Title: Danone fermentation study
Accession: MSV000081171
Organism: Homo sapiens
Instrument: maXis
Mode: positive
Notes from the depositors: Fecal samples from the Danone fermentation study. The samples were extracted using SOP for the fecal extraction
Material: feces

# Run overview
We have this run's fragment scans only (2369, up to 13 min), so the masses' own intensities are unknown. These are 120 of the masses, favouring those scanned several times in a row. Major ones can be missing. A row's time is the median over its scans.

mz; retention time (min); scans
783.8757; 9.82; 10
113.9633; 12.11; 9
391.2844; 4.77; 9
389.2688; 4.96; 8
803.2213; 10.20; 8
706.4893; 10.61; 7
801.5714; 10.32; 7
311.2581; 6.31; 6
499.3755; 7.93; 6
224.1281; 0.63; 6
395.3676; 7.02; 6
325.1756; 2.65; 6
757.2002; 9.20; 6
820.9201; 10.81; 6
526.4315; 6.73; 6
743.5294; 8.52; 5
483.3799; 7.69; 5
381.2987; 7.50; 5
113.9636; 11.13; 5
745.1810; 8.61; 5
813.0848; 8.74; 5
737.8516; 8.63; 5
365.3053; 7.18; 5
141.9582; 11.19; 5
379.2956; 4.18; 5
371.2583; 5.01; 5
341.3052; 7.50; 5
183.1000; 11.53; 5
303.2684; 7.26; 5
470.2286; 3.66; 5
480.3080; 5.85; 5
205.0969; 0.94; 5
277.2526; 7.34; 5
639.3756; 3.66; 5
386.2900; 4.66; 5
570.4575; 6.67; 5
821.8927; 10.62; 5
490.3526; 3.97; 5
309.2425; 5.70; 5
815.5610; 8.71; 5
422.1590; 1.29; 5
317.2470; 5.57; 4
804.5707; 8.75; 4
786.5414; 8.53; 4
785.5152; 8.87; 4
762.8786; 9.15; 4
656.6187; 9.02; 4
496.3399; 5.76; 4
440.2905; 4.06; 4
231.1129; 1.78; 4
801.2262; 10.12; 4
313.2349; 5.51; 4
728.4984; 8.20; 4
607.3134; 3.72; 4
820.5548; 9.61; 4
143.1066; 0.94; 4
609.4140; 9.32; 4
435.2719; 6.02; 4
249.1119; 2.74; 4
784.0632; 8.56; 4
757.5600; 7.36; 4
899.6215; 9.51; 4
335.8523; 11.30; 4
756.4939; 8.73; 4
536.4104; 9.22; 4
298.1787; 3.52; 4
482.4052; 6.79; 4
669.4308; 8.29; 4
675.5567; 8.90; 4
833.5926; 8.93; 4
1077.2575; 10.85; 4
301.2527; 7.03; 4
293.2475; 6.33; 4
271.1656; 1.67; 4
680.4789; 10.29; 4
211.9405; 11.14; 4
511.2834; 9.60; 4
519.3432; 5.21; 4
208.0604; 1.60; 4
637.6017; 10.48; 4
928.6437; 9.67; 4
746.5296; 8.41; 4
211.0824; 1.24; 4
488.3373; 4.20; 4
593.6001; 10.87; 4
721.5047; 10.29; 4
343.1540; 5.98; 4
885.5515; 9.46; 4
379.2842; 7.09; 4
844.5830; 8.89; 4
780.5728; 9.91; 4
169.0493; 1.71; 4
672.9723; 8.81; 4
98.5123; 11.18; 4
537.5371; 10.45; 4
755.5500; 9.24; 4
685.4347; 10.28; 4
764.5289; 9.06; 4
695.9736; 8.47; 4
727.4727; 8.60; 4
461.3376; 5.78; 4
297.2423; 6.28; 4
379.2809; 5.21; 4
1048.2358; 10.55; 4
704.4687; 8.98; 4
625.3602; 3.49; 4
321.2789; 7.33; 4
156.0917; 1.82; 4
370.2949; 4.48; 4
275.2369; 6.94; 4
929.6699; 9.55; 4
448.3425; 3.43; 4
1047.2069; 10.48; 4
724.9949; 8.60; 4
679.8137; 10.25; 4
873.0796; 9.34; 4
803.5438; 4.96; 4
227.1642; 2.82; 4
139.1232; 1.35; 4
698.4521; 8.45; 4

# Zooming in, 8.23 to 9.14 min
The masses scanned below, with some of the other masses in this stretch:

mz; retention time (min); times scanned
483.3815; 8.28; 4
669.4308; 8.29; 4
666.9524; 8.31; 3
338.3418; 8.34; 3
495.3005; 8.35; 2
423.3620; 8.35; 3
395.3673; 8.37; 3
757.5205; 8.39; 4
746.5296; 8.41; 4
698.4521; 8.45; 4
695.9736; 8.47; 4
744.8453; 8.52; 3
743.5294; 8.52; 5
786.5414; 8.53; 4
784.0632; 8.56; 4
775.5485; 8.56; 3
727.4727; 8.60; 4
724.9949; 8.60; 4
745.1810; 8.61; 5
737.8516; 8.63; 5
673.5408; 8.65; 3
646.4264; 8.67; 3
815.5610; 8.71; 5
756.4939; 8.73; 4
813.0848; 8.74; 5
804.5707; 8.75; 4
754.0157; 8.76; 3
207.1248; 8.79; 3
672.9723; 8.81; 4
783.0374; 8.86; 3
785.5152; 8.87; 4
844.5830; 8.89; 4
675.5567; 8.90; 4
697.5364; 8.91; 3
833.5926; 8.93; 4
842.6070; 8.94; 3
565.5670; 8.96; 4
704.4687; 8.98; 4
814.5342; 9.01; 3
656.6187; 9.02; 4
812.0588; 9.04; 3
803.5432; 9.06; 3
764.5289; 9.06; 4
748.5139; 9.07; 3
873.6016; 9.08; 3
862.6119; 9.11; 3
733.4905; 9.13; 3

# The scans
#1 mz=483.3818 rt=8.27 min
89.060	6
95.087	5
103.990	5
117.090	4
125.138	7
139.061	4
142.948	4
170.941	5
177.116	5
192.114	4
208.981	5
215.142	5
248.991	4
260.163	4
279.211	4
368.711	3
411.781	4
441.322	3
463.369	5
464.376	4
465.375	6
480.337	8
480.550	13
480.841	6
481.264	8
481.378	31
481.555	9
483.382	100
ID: Tentative composition C32H51O3+. A better scan would help confirm this.

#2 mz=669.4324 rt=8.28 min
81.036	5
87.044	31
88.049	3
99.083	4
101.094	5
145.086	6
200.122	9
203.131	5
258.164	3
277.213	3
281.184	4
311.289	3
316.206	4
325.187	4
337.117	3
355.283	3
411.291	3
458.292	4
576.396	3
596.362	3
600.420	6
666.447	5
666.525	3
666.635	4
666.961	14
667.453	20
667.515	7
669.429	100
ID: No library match. No confident formula. Low-mass fragments fit 145.086 C7H13O3+, 87.044 C4H7O2+.

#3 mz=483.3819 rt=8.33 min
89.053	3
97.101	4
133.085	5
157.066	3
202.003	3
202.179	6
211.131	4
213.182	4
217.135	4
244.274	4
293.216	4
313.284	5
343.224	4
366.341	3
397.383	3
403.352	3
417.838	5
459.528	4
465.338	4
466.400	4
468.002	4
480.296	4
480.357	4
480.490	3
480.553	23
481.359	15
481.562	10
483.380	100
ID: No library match. No confident formula. Low-mass fragments fit 133.085 C6H13O3+, 97.101 C7H13+. Often a marker: 133.085 (polyethylene glycol unit); isomers are possible.

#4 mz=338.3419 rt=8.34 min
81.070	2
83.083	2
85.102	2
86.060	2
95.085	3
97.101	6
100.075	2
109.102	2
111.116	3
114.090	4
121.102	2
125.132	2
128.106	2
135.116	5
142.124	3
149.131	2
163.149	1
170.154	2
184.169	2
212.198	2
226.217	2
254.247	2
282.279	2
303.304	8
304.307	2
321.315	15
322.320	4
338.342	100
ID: Tentatively the lipid FA 22:1 amide (C22H43NO, [M+H]+). Confidence 0.50.
Peaks: 338.342 = C22H44NO+ (precursor) | 321.315 = C22H41O+ (loss of NH3) | 303.304 = C22H39+ (loss of H2O + NH3) | 282.279 = C18H36NO+ (loss of C4H8) | 254.247 = C16H32NO+ (loss of C6H12) | 226.217 = C14H28NO+ (loss of C8H16) | 184.169 = C11H22NO+ (loss of C11H22) | 170.154 = C10H20NO+ (loss of C12H24) | 163.149 = C12H19+ | 135.116 = C10H15+ | 128.106 = C7H14NO+ | 125.132 = C9H17+ | 121.102 = C9H13+ | 114.090 = C6H12NO+ | 109.102 = C8H13+ | 100.075 = C5H10NO+ | 97.101 = C7H13+ | 95.085 = C7H11+ | 86.060 = C4H8NO+ | 85.102 = C6H13+ | 81.070 = C6H9+

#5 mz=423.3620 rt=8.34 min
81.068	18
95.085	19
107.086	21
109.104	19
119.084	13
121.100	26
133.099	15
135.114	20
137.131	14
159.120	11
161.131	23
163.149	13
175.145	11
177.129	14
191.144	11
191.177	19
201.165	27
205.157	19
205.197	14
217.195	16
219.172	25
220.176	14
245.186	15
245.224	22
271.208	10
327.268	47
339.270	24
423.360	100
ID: The ion is C30H47O+. A better scan would help confirm this.

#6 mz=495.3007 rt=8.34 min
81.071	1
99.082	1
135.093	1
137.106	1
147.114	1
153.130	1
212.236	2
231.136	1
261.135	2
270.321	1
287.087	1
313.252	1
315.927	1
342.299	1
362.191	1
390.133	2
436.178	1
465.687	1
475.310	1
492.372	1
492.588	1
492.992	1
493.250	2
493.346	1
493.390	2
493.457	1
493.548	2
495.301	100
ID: The ion is C29H45NaO3P+. This ion alone may not settle the call.

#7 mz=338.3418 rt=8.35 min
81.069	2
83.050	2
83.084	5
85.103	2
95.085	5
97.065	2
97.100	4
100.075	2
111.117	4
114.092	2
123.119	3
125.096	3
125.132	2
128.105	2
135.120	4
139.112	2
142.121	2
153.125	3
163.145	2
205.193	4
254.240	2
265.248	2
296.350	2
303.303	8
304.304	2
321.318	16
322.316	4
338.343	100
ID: The ion is C22H44NO+.

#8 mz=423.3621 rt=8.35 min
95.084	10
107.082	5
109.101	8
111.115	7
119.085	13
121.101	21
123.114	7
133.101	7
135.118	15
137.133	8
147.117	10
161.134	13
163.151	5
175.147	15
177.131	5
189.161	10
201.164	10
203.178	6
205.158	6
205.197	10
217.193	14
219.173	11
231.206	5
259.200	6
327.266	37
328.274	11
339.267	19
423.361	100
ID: Likely formula C30H46O ([M+H]+, ion C30H47O+).

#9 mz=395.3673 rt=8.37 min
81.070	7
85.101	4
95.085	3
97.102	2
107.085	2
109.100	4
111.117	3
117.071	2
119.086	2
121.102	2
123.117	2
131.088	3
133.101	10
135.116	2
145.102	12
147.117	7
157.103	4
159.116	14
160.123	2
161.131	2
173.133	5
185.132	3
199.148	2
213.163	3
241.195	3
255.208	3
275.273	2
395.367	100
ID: Tentative composition C29H47+. Confidence 0.88. Likely class: Steroids and steroid derivatives.
Peaks: 395.367 = C29H47+ (precursor) | 275.273 = C20H35+ (loss of C9H12) | 241.195 = C18H25+ (loss of C11H22) | 213.163 = C16H21+ (loss of C13H26) | 199.148 = C15H19+ (loss of C14H28) | 185.132 = C14H17+ | 173.133 = C13H17+ | 159.116 = C12H15+ | 147.117 = C11H15+ | 145.102 = C11H13+ | 135.116 = C10H15+ | 133.101 = C10H13+ | 123.117 = C9H15+ | 121.102 = C9H13+ | 119.086 = C9H11+ | 111.117 = C8H15+ | 109.100 = C8H13+ | 107.085 = C8H11+ | 97.102 = C7H13+ | 95.085 = C7H11+ | 85.101 = C6H13+ | 81.070 = C6H9+
Chance of each structure: 0.19 Ikshusterol, CCC(CCC(C)C1CCC2C3C(O)C=C4CC(O)CCC4(C)C3CCC12C)C(C)C as [M+H-2H2O]+ | 0.04 Stigmast-4-ene-3,6-diol, CCC(CCC(C)C1CCC2C3CC(O)C4=CC(O)CCC4(C)C3CCC12C)C(C)C as [M+H-2H2O]+ | 0.04 CCC(CCC(C)C1CCC2C3C=CC4=CC=CCC4(C)C3CCC12C)C(C)C as [M+H]+ | 0.73 none of these

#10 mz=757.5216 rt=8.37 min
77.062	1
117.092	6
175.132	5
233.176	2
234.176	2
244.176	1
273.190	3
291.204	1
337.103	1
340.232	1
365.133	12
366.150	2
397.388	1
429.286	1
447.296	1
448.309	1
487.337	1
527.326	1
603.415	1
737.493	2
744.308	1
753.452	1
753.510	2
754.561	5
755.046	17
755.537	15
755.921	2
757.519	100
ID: Tentative composition C41H75NO9P+. What was isolated is the M+1 isotope of that ion.

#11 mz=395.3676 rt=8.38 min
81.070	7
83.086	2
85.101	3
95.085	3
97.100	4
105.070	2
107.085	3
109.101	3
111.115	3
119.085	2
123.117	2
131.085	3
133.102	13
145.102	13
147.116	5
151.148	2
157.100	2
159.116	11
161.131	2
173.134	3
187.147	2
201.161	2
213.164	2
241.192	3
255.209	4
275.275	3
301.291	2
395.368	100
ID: Tentative composition C29H47+. Confidence 0.88. Likely class: Steroids and steroid derivatives.
Peaks: 395.368 = C29H47+ (precursor) | 213.164 = C16H21+ (loss of C13H26) | 159.116 = C12H15+ | 151.148 = C11H19+ | 147.116 = C11H15+ | 145.102 = C11H13+ | 133.102 = C10H13+ | 131.085 = C10H11+ | 123.117 = C9H15+ | 119.085 = C9H11+ | 109.101 = C8H13+ | 107.085 = C8H11+ | 105.070 = C8H9+ | 95.085 = C7H11+ | 85.101 = C6H13+ | 83.086 = C6H11+ | 81.070 = C6H9+
Chance of each structure: 0.19 Ikshusterol, CCC(CCC(C)C1CCC2C3C(O)C=C4CC(O)CCC4(C)C3CCC12C)C(C)C as [M+H-2H2O]+ | 0.04 Stigmast-4-ene-3,6-diol, CCC(CCC(C)C1CCC2C3CC(O)C4=CC(O)CCC4(C)C3CCC12C)C(C)C as [M+H-2H2O]+ | 0.04 CCC(CCC(C)C1CCC2C3C=CC4=CC=CCC4(C)C3CCC12C)C(C)C as [M+H]+ | 0.73 none of these

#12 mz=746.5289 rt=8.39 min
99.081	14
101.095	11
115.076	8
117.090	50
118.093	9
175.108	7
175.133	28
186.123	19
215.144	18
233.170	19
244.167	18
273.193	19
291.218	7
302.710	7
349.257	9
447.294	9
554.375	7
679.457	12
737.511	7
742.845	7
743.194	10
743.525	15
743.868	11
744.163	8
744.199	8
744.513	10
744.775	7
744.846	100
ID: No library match. No confident formula. Low-mass fragments fit 115.076 C6H11O2+, 99.081 C6H11O+.

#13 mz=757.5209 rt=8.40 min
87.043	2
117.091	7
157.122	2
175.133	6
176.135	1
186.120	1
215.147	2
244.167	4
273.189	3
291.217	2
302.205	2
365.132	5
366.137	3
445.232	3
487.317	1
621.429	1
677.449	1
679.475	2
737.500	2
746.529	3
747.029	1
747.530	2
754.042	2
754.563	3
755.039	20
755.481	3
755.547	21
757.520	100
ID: Tentative composition C41H75NO9P+. What was isolated is the M+1 isotope of that ion.

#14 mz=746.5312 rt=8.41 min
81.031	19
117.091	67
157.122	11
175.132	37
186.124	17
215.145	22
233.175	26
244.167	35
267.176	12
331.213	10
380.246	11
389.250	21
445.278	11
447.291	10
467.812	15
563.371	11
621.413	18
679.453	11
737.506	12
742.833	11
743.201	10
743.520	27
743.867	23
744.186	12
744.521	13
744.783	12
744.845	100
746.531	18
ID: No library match. No confident formula. Low-mass fragments fit 157.122 C9H17O2+, 117.091 C6H13O2+.

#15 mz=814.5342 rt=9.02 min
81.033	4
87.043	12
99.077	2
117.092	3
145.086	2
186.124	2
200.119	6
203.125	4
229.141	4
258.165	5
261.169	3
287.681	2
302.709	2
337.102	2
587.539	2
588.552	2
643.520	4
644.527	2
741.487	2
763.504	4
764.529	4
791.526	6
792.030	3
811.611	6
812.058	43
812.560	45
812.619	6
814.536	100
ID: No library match. No confident formula. Low-mass fragments fit 145.086 C7H13O3+, 81.033 C5H5O+.

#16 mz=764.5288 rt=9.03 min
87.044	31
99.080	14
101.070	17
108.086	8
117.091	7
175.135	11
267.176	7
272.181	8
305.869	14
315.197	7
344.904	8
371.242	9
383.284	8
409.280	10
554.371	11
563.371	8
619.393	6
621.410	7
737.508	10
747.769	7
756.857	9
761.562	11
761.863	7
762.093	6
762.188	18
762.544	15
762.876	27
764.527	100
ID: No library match. No confident formula. Low-mass fragments fit 117.091 C6H13O2+, 87.044 C4H7O2+.

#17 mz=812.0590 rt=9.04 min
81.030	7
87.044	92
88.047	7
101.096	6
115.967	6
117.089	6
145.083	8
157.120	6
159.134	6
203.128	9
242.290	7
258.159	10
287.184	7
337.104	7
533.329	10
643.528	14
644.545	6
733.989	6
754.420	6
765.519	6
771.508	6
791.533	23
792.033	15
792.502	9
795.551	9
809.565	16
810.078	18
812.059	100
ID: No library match. No confident formula. Low-mass fragments fit 101.096 C6H13O+, 87.044 C4H7O2+.

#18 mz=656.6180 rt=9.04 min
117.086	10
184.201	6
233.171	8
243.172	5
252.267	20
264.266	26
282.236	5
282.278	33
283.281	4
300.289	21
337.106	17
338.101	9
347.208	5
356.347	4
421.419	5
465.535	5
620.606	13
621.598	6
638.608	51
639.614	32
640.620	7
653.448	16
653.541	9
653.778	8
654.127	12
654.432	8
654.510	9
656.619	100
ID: Likely formula C40H81NO5 ([M+H]+, ion C40H82NO5+).

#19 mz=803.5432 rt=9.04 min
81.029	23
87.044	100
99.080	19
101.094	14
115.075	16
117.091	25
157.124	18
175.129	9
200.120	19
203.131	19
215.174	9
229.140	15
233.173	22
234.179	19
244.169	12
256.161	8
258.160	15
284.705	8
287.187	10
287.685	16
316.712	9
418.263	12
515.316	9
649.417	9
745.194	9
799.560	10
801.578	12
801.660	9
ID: Tentative composition C48H76NaO8+. A better scan would help confirm this.

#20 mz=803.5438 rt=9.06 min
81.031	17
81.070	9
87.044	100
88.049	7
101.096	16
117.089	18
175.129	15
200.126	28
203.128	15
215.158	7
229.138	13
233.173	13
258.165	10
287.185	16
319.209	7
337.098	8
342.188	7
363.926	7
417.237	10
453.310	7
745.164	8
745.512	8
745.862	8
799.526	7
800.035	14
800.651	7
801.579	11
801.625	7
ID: Tentative composition C48H76NaO8+. A better scan would help confirm this. Confidence 0.75.
Peaks: 287.185 = C15H27O5+ | 203.128 = C10H19O4+ | 101.096 = C6H13O+ | 87.044 = C4H7O2+ | 81.070 = C6H9+ | 81.031 = C3H6NaO+

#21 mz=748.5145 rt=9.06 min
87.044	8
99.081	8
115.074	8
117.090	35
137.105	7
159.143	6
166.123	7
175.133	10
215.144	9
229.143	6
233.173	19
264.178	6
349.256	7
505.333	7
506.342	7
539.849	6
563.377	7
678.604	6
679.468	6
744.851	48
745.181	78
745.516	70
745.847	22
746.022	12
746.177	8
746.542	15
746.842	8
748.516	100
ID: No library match. No confident formula. Low-mass fragments fit 117.090 C6H13O2+, 99.081 C6H11O+, 87.044 C4H7O2+.

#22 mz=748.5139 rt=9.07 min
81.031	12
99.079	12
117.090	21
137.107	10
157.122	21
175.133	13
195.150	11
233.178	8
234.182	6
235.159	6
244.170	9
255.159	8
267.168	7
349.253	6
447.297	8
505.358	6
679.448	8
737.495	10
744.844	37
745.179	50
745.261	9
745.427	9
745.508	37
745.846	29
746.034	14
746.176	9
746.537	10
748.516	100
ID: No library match. No confident formula. Low-mass fragments fit 157.122 C9H17O2+.

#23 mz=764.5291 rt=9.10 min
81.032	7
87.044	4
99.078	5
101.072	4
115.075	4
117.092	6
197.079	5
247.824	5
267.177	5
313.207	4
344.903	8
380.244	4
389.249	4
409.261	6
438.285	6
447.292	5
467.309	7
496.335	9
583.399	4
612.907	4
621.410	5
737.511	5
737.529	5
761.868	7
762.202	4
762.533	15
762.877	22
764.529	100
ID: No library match. No confident formula. Low-mass fragments fit 115.075 C6H11O2+, 87.044 C4H7O2+.

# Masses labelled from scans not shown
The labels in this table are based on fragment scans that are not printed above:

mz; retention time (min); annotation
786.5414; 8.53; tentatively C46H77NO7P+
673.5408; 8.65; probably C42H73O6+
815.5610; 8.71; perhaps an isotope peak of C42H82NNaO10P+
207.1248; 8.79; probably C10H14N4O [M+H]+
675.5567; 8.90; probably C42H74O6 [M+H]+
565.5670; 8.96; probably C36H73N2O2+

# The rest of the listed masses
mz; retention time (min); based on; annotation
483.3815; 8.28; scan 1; tentatively C32H51O3+
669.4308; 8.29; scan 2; no label
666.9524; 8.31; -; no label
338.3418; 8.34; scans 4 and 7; tentatively FA 22:1 amide, C22H43NO [M+H]+, usually a lab contaminant
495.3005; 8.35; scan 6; probably C29H45NaO3P+
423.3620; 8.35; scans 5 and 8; probably C30H46O [M+H]+
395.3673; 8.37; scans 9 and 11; tentatively C29H47+
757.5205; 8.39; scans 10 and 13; perhaps an isotope peak of C41H75NO9P+
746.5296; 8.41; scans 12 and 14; no label
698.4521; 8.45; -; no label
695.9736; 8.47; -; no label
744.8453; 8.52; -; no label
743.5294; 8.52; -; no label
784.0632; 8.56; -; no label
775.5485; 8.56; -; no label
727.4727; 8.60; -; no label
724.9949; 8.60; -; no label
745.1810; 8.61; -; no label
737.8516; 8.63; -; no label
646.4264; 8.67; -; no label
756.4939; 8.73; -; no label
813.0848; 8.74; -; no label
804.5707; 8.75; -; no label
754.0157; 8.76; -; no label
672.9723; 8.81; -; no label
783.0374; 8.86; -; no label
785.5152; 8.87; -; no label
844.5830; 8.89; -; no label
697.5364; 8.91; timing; probably [M+Na]+ of the molecule that gives 675.5567 (C42H74O6)
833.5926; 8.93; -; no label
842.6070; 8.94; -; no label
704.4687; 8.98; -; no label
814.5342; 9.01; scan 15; no label
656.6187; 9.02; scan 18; probably C40H81NO5 [M+H]+
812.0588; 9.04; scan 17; no label
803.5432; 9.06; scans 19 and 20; tentatively C48H76NaO8+
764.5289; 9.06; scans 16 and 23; no label
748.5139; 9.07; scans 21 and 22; no label
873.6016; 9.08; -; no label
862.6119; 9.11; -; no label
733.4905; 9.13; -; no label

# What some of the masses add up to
- At 8.90 min, 2 masses probably come from one molecule, C42H74O6: 675.5567 [M+H]+ and 697.5364 [M+Na]+.